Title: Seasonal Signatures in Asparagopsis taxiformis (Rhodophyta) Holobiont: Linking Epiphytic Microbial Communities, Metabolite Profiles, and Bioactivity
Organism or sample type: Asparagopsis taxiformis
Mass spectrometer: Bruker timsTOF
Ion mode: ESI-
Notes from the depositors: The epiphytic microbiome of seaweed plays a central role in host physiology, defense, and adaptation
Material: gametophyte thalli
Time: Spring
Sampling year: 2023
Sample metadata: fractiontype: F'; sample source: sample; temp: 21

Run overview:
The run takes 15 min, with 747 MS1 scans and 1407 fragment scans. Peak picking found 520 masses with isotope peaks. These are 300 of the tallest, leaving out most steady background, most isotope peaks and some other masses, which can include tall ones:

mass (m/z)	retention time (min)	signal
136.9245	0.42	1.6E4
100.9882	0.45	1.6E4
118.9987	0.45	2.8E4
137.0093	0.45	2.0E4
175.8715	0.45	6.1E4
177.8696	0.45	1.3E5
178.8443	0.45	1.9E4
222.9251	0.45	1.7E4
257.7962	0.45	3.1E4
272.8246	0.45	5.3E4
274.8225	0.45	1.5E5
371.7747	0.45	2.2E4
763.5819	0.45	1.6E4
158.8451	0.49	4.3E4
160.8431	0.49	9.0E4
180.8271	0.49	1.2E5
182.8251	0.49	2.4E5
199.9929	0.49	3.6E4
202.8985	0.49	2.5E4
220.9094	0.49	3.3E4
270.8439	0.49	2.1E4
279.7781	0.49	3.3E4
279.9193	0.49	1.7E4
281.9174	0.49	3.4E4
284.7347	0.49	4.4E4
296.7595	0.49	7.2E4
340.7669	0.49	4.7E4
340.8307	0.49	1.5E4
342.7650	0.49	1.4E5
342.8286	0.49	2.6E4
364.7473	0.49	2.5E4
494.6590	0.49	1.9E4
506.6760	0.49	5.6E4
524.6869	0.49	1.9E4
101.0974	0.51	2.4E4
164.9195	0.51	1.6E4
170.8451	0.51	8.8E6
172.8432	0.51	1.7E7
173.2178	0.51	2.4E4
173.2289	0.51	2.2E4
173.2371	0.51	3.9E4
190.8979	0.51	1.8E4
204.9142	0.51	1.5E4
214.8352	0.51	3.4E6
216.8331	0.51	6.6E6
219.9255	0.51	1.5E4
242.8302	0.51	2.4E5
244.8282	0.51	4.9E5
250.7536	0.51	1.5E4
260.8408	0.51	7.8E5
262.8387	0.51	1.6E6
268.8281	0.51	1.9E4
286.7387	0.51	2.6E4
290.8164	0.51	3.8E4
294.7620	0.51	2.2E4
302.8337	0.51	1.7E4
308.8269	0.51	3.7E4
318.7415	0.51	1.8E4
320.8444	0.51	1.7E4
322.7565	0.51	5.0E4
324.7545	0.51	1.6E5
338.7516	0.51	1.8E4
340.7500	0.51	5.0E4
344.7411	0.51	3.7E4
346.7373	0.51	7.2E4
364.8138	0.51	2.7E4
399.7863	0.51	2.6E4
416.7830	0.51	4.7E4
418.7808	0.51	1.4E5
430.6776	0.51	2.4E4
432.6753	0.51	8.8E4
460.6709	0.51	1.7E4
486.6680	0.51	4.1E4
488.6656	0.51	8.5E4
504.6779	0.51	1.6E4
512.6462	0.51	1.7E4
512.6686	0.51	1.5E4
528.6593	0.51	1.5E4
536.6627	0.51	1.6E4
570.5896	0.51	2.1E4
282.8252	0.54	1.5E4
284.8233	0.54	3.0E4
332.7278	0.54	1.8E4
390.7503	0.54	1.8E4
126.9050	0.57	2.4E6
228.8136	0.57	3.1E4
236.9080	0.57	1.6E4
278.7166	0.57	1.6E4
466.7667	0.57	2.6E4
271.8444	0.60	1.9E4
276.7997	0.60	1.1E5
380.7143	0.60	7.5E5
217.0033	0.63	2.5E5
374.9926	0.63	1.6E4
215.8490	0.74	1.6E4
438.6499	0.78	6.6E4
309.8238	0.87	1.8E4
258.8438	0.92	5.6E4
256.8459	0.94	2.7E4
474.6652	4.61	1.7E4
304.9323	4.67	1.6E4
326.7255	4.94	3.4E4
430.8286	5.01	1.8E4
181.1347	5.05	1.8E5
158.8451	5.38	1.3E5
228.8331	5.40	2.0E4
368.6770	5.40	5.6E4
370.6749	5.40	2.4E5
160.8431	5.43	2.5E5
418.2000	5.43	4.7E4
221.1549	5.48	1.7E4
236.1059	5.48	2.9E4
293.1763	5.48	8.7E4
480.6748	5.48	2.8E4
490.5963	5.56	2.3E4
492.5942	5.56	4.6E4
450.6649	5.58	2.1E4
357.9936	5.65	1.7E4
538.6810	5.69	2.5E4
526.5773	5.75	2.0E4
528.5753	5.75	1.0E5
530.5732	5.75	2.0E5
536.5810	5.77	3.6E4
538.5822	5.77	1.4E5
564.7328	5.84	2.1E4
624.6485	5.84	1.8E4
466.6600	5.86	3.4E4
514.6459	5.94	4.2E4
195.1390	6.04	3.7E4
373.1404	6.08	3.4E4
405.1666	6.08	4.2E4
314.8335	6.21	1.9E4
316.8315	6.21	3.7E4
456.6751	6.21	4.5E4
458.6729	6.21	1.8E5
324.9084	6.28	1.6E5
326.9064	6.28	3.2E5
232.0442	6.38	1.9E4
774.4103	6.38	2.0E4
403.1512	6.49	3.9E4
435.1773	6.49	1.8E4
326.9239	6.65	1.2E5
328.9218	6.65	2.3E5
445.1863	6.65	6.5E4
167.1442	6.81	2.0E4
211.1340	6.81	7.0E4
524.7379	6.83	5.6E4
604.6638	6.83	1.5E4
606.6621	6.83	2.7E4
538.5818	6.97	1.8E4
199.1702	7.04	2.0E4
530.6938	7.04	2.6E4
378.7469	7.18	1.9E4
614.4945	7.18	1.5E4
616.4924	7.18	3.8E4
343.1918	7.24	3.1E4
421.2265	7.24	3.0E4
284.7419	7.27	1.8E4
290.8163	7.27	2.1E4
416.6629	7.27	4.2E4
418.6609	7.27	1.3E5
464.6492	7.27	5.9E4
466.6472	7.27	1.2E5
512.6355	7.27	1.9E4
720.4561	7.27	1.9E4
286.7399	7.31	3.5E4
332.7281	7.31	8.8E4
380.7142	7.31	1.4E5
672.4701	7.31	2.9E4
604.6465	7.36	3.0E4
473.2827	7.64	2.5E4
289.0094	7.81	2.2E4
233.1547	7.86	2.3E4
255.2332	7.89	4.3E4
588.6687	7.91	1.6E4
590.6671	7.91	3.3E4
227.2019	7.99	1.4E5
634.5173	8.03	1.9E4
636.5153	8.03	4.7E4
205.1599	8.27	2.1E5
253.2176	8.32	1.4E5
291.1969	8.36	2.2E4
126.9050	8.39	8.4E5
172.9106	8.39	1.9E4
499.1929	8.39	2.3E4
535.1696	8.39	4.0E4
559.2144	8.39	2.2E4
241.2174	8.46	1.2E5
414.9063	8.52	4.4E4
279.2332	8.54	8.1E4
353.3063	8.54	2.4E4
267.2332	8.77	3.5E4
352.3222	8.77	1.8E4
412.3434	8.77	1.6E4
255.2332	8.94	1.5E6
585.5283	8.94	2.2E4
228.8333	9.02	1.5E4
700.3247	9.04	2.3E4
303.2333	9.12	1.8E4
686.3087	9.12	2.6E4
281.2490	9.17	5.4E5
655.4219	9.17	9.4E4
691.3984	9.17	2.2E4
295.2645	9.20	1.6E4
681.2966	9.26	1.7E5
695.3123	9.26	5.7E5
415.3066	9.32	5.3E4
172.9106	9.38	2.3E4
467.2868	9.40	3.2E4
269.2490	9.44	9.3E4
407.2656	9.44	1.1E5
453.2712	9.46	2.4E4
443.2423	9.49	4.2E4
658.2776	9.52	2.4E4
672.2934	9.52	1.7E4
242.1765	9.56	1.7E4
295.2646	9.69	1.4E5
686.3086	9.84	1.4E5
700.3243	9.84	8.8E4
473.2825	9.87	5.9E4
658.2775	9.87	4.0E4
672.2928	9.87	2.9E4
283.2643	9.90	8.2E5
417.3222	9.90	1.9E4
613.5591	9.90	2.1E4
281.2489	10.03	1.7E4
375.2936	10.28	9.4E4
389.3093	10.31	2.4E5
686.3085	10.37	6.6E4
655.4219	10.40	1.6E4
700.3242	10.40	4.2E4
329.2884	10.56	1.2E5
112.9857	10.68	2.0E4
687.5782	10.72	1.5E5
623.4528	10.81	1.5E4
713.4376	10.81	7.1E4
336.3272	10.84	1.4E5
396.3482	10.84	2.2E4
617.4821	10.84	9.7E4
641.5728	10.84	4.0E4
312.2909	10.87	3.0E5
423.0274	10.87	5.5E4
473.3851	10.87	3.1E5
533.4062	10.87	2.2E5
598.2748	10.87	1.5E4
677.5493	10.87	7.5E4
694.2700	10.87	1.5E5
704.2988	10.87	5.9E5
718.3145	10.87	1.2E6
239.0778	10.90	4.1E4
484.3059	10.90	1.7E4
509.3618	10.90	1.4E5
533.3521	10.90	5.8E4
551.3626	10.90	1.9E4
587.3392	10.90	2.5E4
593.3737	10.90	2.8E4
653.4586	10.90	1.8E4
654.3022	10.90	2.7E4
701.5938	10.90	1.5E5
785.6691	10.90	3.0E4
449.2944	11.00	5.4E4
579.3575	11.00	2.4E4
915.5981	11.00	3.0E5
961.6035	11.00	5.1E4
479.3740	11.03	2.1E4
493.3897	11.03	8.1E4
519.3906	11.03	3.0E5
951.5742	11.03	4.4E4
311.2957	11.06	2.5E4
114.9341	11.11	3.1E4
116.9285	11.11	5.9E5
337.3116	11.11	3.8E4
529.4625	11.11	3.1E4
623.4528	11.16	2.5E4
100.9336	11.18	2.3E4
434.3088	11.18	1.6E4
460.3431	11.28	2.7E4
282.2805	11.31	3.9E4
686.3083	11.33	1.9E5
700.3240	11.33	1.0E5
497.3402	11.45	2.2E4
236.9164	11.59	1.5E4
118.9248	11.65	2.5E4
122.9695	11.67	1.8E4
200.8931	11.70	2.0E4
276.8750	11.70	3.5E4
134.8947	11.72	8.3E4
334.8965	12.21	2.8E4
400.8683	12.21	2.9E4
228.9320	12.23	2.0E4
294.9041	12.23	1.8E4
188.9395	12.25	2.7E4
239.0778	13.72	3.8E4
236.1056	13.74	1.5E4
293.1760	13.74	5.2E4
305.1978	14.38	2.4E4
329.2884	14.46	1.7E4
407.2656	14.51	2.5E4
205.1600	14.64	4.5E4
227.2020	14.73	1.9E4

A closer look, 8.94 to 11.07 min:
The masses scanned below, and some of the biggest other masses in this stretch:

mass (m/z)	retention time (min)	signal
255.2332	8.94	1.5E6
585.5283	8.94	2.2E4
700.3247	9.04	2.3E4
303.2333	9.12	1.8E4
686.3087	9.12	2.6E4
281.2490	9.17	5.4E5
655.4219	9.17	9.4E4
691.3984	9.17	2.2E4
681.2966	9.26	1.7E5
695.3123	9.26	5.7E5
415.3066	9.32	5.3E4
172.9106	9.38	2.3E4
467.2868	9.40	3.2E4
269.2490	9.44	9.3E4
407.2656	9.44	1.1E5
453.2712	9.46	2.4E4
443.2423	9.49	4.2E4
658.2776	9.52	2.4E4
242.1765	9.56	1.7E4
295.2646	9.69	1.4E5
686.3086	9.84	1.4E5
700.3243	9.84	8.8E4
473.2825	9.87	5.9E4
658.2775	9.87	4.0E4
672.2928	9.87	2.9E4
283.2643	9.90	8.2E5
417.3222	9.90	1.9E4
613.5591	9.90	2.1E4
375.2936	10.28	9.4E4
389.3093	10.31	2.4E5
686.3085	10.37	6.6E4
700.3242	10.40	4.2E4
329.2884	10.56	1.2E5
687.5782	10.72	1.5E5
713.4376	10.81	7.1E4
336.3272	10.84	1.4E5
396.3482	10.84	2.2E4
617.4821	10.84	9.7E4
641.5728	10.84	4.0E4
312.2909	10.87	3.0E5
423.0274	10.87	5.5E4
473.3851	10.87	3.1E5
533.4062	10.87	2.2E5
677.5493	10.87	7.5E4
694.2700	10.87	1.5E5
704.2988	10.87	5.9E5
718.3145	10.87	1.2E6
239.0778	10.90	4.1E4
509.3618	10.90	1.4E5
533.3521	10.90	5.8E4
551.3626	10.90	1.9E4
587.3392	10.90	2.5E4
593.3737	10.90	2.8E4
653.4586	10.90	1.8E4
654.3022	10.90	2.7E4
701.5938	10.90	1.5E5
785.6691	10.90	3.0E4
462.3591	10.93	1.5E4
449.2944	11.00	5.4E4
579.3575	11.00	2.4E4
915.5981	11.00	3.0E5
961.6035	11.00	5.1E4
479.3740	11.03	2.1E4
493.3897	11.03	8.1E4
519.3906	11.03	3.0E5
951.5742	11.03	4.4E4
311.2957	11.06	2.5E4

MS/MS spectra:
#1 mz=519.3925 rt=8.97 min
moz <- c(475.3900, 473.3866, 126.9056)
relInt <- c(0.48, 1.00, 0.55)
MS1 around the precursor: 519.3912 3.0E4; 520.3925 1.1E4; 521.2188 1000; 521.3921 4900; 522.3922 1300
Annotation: Mass differences fit CH2O2 to 473.3866. Ion formula probably C28H55O8-. Some main peaks are unassigned, so the spectrum may be mixed.

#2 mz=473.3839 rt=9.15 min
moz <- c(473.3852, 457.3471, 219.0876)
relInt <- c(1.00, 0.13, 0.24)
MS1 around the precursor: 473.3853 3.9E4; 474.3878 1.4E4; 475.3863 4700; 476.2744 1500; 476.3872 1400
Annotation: Ion formula probably C27H53O6-. Another ion of the same compound would help confirm this.

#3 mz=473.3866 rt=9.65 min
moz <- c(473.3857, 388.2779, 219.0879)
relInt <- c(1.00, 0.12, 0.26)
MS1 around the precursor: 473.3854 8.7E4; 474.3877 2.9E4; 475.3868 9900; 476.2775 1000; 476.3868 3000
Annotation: Ion formula probably C27H53O6-. Another ion of the same compound would help confirm this.

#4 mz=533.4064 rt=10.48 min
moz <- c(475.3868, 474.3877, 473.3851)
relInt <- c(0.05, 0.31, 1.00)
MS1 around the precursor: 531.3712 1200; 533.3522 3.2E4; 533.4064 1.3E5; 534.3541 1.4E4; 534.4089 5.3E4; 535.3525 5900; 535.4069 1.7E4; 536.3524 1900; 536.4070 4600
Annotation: Mass differences fit C2H4O2 to 473.3851. Ion formula probably C29H57O8-. Another ion of the same compound would help confirm this.

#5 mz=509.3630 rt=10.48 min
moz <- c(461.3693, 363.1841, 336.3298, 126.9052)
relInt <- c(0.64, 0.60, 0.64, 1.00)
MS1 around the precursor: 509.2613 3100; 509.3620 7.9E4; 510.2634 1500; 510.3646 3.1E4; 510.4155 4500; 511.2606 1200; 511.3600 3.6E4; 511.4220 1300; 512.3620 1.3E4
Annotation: Elutes with scan 4, and together they fit one molecule, C27H54O6, as [M+CH3COO]- there and [M+Cl]- here. From this scan alone: Ion formula probably C33H49O4-. This scan alone may not settle the call. Some main peaks are unassigned, so the spectrum may be mixed.

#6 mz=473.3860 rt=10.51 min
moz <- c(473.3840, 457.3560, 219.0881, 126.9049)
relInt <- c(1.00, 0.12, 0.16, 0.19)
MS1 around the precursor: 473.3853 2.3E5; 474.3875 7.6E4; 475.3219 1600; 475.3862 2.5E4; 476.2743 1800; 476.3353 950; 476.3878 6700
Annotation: Elutes with scan 4, and together they fit one molecule, C27H54O6, as [M+CH3COO]- there and [M-H]- here. The ion is then C27H53O6-.

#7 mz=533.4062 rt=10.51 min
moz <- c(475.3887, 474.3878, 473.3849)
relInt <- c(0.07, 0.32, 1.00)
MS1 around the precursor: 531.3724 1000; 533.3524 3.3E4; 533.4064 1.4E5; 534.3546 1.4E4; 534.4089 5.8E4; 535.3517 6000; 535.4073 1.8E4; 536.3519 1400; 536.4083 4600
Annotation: Mass differences fit C2H4O2 to 473.3849. Ion formula probably C29H57O8-. Another ion of the same compound would help confirm this.

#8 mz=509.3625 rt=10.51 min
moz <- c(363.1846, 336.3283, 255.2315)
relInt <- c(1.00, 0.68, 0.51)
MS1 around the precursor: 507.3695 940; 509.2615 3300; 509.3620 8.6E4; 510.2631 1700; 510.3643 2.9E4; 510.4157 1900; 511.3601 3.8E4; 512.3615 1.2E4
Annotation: Comes out with scan 4, and the two masses fit one molecule, C27H54O6, as [M+CH3COO]- there and [M+Cl]- here. From this scan alone: Ion formula probably C33H49O4-. This scan alone may not settle the call. Some main peaks are unassigned, so the spectrum may be mixed.

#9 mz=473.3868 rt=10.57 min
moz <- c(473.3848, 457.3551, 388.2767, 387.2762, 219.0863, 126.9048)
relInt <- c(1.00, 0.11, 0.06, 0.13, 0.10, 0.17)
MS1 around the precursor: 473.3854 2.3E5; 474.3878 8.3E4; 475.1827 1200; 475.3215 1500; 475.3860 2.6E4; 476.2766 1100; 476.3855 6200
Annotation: Elutes with scan 4, and together they fit one molecule, C27H54O6, as [M+CH3COO]- there and [M-H]- here. That would make the ion C27H53O6-.

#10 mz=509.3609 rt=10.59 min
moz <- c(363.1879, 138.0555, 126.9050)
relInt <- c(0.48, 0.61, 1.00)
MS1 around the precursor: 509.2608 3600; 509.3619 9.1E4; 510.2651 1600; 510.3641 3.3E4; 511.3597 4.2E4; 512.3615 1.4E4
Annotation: Elutes with scan 4, and together they fit one molecule, C27H54O6, as [M+CH3COO]- there and [M+Cl]- here. That would make the ion C27H54ClO6-.

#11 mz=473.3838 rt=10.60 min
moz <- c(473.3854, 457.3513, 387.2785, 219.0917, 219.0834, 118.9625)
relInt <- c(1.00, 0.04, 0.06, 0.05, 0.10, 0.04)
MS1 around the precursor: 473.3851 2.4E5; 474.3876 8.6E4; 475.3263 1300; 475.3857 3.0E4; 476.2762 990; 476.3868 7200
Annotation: Comes out with scan 4, and together they fit one molecule, C27H54O6, as [M+CH3COO]- there and [M-H]- here. The ion is then C27H53O6-.

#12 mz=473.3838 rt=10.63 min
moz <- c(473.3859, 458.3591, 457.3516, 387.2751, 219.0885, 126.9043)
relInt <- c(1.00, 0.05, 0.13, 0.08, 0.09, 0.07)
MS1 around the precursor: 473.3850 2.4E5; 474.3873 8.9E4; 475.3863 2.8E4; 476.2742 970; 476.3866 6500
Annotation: Comes out with scan 4, and the two masses fit one molecule, C27H54O6, as [M+CH3COO]- there and [M-H]- here. So this ion is probably C27H53O6-.

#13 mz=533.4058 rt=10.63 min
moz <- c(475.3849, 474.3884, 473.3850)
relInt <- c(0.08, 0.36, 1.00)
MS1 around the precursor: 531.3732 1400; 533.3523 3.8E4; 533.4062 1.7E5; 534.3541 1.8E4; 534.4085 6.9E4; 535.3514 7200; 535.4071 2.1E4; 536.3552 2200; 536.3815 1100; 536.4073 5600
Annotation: Mass differences fit C2H4O2 to 473.3850. Ion formula probably C29H57O8-. Another ion of the same compound would help confirm this.

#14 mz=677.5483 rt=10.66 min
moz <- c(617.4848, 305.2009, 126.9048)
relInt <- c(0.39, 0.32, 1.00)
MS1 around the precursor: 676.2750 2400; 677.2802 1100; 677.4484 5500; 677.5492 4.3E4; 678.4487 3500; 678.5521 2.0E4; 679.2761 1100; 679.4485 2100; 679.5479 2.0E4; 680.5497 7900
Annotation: Likely inorganic or metal-containing ion. This scan alone may not settle the call.

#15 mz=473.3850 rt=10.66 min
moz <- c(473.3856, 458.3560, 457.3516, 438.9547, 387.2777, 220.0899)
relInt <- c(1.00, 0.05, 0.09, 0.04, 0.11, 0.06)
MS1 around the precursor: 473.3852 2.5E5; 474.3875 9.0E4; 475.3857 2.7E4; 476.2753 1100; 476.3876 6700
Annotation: Appears at about the same time as scan 4, and the two masses fit one molecule, C27H54O6, as [M+CH3COO]- there and [M-H]- here. That would make the ion C27H53O6-.

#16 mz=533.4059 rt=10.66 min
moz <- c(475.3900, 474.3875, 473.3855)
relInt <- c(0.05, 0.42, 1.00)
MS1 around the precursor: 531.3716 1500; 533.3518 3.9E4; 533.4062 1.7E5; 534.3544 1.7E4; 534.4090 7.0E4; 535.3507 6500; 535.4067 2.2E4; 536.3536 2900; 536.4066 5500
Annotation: Mass differences fit C2H4O2 to 473.3855. Ion formula probably C29H57O8-. Another ion of the same compound would help confirm this.

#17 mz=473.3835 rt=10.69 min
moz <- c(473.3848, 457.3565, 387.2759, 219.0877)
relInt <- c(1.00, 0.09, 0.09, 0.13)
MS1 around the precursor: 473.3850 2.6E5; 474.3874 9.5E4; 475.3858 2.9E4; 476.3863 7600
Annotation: This mass peaks at the same time as that of scan 4, and together they fit one molecule, C27H54O6, as [M+CH3COO]- there and [M-H]- here. The ion is then C27H53O6-.

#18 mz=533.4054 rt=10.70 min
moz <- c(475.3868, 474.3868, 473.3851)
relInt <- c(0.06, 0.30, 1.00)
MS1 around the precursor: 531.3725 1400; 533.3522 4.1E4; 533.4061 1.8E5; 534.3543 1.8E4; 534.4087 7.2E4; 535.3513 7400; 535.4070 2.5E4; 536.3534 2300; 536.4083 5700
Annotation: Mass differences fit C2H4O2 to 473.3851. Ion formula probably C29H57O8-. Another ion of the same compound would help confirm this.

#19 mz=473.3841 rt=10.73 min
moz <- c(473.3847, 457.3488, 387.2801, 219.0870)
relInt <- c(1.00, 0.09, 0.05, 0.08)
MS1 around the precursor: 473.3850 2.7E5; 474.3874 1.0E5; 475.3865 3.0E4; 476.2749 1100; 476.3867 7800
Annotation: This mass peaks at the same time as that of scan 4, and the two masses fit one molecule, C27H54O6, as [M+CH3COO]- there and [M-H]- here. That would make the ion C27H53O6-.

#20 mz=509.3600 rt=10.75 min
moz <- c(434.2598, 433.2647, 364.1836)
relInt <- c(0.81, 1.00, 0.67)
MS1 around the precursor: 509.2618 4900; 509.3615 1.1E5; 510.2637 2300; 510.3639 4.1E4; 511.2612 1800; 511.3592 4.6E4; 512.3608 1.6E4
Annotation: This mass peaks at the same time as that of scan 4, and the two masses fit one molecule, C27H54O6, as [M+CH3COO]- there and [M+Cl]- here. The ion is then C27H54ClO6-.

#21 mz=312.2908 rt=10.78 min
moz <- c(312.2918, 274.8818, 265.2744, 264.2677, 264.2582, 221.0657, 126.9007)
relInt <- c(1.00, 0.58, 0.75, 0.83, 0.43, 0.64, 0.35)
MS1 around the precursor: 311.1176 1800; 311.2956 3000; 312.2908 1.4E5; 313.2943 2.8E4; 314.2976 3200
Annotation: Ion formula C19H38NO2-; adduct and structure open. This scan alone may not settle the call. Some main peaks are unassigned, so the spectrum may be mixed.

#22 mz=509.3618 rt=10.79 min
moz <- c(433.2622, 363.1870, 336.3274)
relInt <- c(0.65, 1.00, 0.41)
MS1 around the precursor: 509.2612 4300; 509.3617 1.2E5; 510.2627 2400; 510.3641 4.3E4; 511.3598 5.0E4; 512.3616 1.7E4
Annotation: This mass peaks at the same time as that of scan 4, and the two masses fit one molecule, C27H54O6, as [M+CH3COO]- there and [M+Cl]- here. The ion is then C27H54ClO6-.

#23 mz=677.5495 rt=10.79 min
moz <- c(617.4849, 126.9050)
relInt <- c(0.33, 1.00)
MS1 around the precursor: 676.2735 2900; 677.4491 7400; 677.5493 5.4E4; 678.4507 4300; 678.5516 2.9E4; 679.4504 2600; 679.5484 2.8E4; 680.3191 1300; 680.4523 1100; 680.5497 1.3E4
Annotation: Ion formula probably C39H78ClO6-. Another ion of the same compound would help confirm this. Some main peaks are unassigned, so the spectrum may be mixed.

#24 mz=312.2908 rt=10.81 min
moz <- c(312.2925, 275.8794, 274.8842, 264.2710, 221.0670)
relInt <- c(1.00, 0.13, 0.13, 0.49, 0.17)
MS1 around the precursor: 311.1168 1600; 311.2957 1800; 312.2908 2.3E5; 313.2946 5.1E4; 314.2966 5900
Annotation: Ion formula C19H38NO2-; adduct and structure open. This scan alone may not settle the call.

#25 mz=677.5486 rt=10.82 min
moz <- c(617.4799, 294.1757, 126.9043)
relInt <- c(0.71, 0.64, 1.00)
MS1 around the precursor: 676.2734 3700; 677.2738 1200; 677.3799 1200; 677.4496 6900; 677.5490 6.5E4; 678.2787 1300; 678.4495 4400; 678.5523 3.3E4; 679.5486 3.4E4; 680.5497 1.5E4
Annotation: Ion formula probably C39H78ClO6-. Another ion of the same compound would help confirm this.

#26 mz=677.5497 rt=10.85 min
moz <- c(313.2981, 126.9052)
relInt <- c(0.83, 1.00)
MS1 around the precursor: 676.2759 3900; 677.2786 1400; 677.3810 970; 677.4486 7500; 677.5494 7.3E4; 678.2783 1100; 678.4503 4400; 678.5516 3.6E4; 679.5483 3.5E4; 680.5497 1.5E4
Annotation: Ion formula probably C39H78ClO6-. Another ion of the same compound would help confirm this.

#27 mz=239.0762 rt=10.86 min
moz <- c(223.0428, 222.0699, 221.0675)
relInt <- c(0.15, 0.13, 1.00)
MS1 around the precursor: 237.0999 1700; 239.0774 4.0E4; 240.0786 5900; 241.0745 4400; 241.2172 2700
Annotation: Ion formula probably C8H15O8-.

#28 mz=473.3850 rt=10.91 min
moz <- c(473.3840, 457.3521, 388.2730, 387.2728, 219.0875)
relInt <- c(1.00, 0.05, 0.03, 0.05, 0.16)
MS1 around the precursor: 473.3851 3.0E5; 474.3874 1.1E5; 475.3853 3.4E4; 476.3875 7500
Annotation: This mass peaks at the same time as that of scan 4, and together they fit one molecule, C27H54O6, as [M+CH3COO]- there and [M-H]- here. The ion is then C27H53O6-.

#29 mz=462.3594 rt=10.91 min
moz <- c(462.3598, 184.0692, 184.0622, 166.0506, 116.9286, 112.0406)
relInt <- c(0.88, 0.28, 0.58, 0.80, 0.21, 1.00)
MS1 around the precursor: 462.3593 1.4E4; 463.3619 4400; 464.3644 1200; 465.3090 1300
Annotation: Ion formula probably C28H48NO4-.

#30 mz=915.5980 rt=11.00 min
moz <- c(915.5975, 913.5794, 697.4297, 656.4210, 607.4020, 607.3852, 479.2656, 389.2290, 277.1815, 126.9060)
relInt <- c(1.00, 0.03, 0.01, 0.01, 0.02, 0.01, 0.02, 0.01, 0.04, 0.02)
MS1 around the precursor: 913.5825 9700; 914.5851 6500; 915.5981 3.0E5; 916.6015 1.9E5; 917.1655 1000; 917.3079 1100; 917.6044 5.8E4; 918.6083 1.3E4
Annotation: Ion C56H83O10-, likely [M-H]- of C56H84O10; structure open. This scan alone may not settle the call.
Structure candidates for C56H84O10 [M-H]-, most likely first:
- 38% CC(C)(C)c1cc(CCC(=O)OCC(CO)(COC(=O)CCc2cc(C(C)(C)C)c(O)c(C(C)(C)C)c2)COC(=O)CCc2cc(C(C)(C)C)c(O)c(C(C)(C)C)c2)cc(C(C)(C)C)c1O
- 62% none of these

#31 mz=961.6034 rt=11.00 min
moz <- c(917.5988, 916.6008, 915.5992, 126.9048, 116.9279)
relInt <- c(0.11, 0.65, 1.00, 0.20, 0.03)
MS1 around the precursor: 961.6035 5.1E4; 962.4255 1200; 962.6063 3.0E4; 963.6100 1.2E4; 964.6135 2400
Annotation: Elutes with scan 30, and together they fit one molecule, C56H84O10, as [M-H]- there and [M+HCOO]- here. Going by this scan only: Mass differences fit CH2O2 to 915.5992. Ion formula probably C50H90O15P-.

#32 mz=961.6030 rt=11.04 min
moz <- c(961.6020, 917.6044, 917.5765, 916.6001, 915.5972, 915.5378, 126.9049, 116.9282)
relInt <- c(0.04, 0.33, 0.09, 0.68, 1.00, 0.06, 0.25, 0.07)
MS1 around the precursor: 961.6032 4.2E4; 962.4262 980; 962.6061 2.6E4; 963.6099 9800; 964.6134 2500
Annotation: Comes out with scan 30, and the two masses fit one molecule, C56H84O10, as [M-H]- there and [M+HCOO]- here. The ion is then C57H85O12-.

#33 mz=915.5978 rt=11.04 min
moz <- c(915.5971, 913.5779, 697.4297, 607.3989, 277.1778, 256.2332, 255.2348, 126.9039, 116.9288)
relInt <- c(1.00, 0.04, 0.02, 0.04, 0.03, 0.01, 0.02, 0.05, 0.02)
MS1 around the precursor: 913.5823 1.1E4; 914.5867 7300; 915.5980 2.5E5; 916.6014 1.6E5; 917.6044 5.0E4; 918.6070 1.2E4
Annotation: Ion formula probably C56H83O10-. This scan alone may not settle the call.

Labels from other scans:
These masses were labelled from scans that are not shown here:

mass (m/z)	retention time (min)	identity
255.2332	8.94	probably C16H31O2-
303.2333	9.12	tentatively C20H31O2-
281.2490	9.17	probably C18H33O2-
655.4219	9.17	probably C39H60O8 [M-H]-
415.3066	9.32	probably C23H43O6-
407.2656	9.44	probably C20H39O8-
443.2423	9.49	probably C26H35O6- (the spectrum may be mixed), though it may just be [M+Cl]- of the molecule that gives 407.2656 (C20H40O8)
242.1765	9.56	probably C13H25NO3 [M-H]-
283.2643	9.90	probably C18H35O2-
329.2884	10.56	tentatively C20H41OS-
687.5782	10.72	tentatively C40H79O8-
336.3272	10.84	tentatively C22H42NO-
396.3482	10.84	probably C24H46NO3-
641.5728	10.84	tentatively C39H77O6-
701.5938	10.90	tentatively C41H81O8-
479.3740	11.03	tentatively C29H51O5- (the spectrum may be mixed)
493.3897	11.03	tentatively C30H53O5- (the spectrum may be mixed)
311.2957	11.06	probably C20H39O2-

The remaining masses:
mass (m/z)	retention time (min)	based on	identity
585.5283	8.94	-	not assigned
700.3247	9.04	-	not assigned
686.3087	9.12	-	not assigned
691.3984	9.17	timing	probably [M+Cl]- of the molecule that gives 655.4219 (C39H60O8)
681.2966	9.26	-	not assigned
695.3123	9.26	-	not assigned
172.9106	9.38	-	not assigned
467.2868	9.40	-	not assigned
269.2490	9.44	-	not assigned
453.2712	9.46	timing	probably [M+HCOO]- of the molecule that gives 407.2656 (C20H40O8)
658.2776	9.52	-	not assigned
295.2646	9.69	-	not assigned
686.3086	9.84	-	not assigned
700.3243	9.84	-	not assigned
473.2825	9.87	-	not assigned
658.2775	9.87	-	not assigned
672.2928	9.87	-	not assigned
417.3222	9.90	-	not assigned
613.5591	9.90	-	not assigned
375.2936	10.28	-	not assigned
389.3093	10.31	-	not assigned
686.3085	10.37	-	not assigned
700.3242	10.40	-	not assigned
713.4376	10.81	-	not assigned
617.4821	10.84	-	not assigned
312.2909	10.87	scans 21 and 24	probably C19H38NO2- (the spectrum may be mixed)
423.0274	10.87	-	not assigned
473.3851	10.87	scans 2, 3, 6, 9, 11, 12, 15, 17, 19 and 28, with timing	probably [M-H]- of the molecule that gives 533.4062 (tentatively C27H54O6)
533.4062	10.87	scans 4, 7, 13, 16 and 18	tentatively C29H57O8-, which with 473.3851 fits [M+CH3COO]- of C27H54O6
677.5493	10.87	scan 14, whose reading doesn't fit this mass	not assigned
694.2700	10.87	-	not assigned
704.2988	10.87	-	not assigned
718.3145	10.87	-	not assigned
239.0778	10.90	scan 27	tentatively C8H15O8-
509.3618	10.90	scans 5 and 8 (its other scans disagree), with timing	tentatively C33H49O4- (the spectrum may be mixed), though it may just be [M+Cl]- of the molecule that gives 533.4062 (tentatively C27H54O6)
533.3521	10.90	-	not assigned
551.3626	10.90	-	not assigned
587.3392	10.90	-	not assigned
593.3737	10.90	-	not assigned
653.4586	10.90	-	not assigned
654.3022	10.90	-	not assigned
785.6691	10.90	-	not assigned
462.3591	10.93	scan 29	tentatively C28H48NO4-
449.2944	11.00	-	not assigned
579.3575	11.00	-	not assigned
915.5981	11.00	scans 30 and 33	probably C56H84O10 [M-H]-
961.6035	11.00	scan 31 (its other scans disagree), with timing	tentatively C50H90O15P-, though it may just be [M+HCOO]- of the molecule that gives 915.5981 (C56H84O10)
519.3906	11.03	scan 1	tentatively C28H55O8- (the spectrum may be mixed)
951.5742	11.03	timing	probably [M+Cl]- of the molecule that gives 915.5981 (C56H84O10)

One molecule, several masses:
- At 9.17 min, 2 masses probably come from one molecule, C39H60O8: 655.4219 [M-H]- and 691.3984 [M+Cl]-.
- At 9.44 min, 2 masses probably come from one molecule, C20H40O8: 407.2656 [M-H]- and 453.2712 [M+HCOO]-.
- At 10.87 min, 2 masses probably come from one molecule, C27H54O6: 533.4062 [M+CH3COO]- and 473.3851 [M-H]-.
- At 11.00 min, 2 masses probably come from one molecule, C56H84O10: 915.5981 [M-H]- and 951.5742 [M+Cl]-.